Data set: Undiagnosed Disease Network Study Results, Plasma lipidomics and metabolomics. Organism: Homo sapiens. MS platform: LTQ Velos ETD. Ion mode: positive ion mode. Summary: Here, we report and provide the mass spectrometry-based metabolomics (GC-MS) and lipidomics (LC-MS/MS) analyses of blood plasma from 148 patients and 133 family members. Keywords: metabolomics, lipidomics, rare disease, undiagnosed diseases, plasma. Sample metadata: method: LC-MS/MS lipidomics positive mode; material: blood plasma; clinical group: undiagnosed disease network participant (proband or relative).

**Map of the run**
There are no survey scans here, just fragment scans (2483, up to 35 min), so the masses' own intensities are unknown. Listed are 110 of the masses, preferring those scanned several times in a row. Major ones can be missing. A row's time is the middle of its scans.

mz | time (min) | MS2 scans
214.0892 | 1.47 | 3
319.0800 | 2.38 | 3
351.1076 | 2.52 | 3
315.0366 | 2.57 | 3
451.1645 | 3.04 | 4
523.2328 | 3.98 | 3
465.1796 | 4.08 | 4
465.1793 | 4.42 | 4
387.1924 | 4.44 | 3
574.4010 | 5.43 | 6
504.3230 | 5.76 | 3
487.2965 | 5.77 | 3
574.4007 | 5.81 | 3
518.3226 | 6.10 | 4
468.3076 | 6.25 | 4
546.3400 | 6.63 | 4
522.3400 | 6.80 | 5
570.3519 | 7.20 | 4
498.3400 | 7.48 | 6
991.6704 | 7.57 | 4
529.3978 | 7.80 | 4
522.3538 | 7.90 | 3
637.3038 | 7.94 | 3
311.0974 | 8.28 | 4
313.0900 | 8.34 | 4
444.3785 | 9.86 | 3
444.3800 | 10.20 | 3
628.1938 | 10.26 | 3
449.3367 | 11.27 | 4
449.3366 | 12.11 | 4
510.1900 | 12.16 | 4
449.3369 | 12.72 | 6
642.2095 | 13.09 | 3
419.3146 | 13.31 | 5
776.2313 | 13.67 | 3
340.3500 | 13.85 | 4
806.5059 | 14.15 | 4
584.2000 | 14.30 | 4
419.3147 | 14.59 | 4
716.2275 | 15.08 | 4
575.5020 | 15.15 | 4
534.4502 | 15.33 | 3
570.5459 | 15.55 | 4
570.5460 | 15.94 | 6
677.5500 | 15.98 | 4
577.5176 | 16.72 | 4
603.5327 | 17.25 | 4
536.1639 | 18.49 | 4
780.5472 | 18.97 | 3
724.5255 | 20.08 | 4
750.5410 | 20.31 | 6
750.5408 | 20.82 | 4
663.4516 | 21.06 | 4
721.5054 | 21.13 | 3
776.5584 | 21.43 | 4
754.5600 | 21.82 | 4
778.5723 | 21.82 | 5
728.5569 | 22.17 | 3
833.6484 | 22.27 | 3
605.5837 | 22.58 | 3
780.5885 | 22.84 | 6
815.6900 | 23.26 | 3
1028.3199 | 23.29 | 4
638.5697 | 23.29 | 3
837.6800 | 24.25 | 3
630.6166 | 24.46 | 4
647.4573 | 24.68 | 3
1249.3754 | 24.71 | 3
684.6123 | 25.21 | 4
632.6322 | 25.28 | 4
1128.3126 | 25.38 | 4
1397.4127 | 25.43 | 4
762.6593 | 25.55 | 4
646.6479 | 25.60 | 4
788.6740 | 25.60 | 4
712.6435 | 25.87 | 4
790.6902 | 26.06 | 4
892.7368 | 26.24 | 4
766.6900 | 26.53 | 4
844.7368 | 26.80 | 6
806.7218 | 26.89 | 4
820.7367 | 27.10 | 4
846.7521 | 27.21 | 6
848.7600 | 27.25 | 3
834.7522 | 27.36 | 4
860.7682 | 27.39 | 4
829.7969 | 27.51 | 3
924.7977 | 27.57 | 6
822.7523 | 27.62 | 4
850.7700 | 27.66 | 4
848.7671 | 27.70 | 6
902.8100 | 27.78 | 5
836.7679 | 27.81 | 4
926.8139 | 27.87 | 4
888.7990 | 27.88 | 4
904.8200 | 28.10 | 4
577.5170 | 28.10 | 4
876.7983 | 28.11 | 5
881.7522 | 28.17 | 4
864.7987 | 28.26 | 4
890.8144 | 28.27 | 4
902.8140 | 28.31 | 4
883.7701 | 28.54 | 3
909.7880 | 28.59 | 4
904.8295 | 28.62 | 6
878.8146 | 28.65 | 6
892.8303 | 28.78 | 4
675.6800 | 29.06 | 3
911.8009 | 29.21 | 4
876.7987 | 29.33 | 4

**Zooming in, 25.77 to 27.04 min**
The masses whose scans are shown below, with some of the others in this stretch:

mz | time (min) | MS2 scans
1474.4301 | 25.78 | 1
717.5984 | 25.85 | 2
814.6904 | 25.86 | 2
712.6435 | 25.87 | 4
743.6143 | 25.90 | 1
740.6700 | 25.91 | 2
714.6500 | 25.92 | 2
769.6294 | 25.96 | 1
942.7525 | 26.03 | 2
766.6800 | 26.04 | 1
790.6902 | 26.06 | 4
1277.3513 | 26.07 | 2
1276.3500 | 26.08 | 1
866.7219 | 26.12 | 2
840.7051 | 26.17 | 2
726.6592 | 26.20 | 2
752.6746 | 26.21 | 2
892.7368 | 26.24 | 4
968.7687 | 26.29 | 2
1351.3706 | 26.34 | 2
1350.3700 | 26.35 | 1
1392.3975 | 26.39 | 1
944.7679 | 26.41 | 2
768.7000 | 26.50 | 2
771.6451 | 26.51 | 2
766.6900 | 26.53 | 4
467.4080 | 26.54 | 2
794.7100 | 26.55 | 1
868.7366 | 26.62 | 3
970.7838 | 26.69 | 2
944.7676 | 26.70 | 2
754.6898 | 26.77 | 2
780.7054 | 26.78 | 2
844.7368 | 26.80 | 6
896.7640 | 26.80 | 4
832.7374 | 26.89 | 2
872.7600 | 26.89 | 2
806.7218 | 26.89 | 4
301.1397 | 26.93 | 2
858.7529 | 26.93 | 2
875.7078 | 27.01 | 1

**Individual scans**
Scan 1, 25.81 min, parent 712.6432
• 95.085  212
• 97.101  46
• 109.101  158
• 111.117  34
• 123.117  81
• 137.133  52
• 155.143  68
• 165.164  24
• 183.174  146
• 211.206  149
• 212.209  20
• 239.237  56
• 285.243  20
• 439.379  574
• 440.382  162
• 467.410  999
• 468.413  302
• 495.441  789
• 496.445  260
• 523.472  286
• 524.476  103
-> Level 3: TG 40:0 | C43H82O6 | [M+NH4]+.
Peaks:
  523.472 C33H63O4+
  495.441 C31H59O4+
  467.410 C29H55O4+
  439.379 C27H51O4+
  239.237 C16H31O+
  211.206 C14H27O+
  183.174 C12H23O+
  155.143 C10H19O+
  137.133 C10H17+
  123.117 C9H15+
  109.101 C8H13+
  97.101 C7H13+
  95.085 C7H11+

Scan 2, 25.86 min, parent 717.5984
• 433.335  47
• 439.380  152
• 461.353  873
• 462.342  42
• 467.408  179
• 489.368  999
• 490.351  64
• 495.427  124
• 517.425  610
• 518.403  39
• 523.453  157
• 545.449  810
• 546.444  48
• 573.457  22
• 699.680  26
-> Elutes with scan 1, and the two masses fit one molecule, C43H82O6, as [M+NH4]+ there and [M+Na]+ here. The ion is then C43H82NaO6+.

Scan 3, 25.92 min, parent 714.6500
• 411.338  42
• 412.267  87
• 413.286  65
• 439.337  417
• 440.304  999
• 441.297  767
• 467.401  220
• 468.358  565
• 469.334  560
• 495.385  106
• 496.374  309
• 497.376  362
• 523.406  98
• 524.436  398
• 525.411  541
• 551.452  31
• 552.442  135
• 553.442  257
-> Best ion formula, uncertain: C43H86NO6+. The selected precursor is its M+2 isotope peak.

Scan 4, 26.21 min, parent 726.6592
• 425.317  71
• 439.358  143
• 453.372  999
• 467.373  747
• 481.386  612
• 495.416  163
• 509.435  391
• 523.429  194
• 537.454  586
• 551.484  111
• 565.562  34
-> Ion formula C44H88NO6+; adduct and structure open. A better scan would help confirm this. Much of the strong signal is not assigned to this ion.

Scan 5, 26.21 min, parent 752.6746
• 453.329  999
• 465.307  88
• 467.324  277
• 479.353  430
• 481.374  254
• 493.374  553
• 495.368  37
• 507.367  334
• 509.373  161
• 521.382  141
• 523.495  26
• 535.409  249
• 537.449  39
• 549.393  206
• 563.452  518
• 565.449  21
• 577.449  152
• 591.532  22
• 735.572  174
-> Ion formula C46H90NO6+; adduct and structure open. A better scan would help confirm this. Much of the strong signal is not assigned to this ion.

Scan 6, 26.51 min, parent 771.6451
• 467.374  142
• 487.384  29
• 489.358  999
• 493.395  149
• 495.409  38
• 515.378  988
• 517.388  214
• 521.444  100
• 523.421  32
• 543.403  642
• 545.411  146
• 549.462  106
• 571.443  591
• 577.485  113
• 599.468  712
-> Ion formula C47H88NaO6+; adduct and structure open. A better scan would help confirm this.

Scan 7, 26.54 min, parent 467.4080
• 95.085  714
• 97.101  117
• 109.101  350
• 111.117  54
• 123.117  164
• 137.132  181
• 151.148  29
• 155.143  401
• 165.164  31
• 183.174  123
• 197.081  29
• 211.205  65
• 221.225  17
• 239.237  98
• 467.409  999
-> Best ion formula, uncertain: C29H55O4+. (p = 0.66). Likely class: Glycerolipids.
Peaks:
  467.409 C29H55O4+ (precursor)
  239.237 C16H31O+
  211.205 C14H27O+
  183.174 C12H23O+
  165.164 C12H21+
  155.143 C10H19O+
  151.148 C11H19+
  137.132 C10H17+
  123.117 C9H15+
  111.117 C8H15+
  109.101 C8H13+
  97.101 C7H13+
  95.085 C7H11+

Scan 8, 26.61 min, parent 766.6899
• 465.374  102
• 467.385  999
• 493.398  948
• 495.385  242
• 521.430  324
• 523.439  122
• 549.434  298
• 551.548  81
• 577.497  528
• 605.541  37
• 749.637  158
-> Best ion formula, uncertain: C47H92NO6+. A better scan would help confirm this. Much of the strong signal is not assigned to this ion.

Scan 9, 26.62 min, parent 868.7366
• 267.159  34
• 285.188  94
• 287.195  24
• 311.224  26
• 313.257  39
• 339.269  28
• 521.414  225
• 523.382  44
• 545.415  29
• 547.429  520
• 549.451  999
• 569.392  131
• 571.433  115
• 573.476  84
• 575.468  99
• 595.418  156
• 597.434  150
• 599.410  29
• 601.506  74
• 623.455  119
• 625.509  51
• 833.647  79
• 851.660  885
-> Best ion formula, uncertain: C55H98NO6+.

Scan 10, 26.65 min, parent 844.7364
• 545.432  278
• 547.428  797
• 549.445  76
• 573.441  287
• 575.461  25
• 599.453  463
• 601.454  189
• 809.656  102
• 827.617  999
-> Ion formula C53H98NO6+; adduct and structure open. A better scan would help confirm this. Much of the strong signal is not assigned to this ion.

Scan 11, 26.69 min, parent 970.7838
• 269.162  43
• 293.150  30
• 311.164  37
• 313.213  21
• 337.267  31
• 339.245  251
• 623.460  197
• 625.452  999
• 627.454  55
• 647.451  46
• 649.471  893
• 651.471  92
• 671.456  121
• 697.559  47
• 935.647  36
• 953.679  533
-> Ion formula C63H104NO6+; adduct and structure open.

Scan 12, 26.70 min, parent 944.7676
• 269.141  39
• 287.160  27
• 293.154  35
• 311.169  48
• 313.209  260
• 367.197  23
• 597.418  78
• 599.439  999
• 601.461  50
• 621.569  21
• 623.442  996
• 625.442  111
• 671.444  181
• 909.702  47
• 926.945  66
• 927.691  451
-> Best ion formula, uncertain: C61H102NO6+. Much of the strong signal is not assigned to this ion.

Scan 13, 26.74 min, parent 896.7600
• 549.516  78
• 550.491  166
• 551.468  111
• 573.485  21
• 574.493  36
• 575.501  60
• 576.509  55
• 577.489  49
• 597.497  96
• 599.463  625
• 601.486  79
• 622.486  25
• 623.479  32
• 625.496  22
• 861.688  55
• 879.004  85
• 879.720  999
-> Ion formula C57H100NO6+; adduct and structure open. The selected precursor is its M+2 isotope peak.

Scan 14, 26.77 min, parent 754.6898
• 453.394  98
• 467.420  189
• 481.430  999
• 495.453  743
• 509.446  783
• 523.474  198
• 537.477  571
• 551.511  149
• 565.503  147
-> Ion formula C46H92NO6+; adduct and structure open.

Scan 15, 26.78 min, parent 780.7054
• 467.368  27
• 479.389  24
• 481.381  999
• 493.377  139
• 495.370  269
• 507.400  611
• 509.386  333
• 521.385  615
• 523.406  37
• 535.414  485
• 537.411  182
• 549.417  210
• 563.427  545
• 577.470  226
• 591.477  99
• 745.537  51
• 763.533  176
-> Ion formula C48H94NO6+; adduct and structure open. A better scan would help confirm this. Much of the strong signal is not assigned to this ion.

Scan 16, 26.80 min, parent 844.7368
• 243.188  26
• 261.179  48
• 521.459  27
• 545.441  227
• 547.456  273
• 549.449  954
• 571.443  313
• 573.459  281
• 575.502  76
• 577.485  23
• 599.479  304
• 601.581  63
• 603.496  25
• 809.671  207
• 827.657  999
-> Best ion formula, uncertain: C53H98NO6+. Much of the strong signal is not assigned to this ion.

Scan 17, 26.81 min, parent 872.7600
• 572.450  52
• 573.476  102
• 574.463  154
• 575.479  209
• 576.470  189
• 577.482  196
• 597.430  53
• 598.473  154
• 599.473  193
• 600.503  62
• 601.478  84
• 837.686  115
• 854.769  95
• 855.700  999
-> Ion formula C55H100NO6+; adduct and structure open. The selected precursor is its M+2 isotope peak.

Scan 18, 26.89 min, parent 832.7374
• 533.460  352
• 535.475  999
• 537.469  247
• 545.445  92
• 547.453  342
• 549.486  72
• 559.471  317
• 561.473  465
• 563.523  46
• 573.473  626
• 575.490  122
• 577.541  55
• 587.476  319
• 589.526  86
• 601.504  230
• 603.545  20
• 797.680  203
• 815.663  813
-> Ion formula C52H98NO6+; adduct and structure open.

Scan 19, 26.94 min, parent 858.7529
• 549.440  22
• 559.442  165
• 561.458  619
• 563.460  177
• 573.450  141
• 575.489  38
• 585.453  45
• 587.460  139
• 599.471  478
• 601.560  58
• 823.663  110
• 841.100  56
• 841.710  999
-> Best ion formula, uncertain: C54H100NO6+.

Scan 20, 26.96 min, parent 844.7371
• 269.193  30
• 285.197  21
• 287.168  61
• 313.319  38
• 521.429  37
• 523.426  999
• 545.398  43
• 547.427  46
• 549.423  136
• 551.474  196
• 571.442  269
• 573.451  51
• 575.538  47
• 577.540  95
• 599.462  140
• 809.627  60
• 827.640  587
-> Best ion formula, uncertain: C53H98NO6+. Much of the strong signal is not assigned to this ion.

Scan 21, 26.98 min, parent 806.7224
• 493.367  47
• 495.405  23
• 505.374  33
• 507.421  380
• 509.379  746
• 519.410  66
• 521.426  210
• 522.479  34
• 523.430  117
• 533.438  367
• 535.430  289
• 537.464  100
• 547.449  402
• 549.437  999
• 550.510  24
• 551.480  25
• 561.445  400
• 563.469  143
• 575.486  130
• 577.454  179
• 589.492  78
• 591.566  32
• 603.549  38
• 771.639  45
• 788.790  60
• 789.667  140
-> Best ion formula, uncertain: C50H96NO6+. A better scan would help confirm this. Much of the strong signal is not assigned to this ion.

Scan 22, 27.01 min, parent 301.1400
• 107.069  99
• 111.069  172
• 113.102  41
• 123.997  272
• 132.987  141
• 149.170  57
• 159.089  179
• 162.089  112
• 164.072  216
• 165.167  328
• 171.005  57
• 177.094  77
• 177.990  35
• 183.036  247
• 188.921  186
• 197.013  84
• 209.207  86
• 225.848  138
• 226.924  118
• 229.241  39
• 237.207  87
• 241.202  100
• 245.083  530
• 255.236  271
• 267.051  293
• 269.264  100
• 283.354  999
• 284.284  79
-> Best ion formula, uncertain: C16H22NaO4+.

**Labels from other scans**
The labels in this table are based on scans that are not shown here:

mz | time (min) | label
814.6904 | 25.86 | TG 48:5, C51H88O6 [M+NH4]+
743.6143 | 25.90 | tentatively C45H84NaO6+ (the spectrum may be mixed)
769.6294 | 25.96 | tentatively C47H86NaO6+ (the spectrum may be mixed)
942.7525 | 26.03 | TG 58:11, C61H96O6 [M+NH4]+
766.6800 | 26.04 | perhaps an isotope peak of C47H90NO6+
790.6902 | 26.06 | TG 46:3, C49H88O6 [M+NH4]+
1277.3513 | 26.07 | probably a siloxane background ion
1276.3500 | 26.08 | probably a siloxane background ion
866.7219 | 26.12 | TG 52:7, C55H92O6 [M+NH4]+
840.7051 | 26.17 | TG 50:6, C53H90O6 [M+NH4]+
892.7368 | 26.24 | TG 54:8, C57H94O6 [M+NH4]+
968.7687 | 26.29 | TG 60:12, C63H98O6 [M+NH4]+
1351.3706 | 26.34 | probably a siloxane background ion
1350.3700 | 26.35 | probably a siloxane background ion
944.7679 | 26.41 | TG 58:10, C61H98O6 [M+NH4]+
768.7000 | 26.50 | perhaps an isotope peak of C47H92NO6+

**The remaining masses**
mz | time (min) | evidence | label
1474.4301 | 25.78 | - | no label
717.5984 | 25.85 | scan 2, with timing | probably [M+Na]+ of the molecule that gives 712.6435 (TG 40:0)
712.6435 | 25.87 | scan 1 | TG 40:0, C43H82O6 [M+NH4]+
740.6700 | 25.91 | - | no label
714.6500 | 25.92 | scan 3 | perhaps an isotope peak of C43H86NO6+
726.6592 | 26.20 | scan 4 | probably C44H88NO6+ (the spectrum may be mixed)
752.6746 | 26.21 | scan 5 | probably C46H90NO6+ (the spectrum may be mixed)
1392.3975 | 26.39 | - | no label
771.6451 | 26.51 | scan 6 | probably C47H88NaO6+
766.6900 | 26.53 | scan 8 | tentatively C47H92NO6+ (the spectrum may be mixed)
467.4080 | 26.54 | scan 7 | tentatively C29H55O4+
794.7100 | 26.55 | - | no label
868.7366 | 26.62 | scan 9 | tentatively C55H98NO6+
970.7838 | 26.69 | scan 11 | probably C63H104NO6+
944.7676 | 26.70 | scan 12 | tentatively C61H102NO6+ (the spectrum may be mixed)
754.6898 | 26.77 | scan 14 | probably C46H92NO6+
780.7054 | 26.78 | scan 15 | probably C48H94NO6+ (the spectrum may be mixed)
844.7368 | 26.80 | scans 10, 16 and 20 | probably C53H98NO6+ (the spectrum may be mixed)
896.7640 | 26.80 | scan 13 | perhaps an isotope peak of C57H100NO6+
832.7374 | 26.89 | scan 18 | probably C52H98NO6+
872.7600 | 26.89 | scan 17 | perhaps an isotope peak of C55H100NO6+
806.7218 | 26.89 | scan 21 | tentatively C50H96NO6+ (the spectrum may be mixed)
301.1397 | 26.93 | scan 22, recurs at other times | tentatively C16H22NaO4+ (perhaps background, or a peak's tail)
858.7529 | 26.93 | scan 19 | tentatively C54H100NO6+
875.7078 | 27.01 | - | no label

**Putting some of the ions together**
- At 25.87 min, 2 masses probably come from one molecule, TG 40:0 (C43H82O6): 712.6435 [M+NH4]+ and 717.5984 [M+Na]+.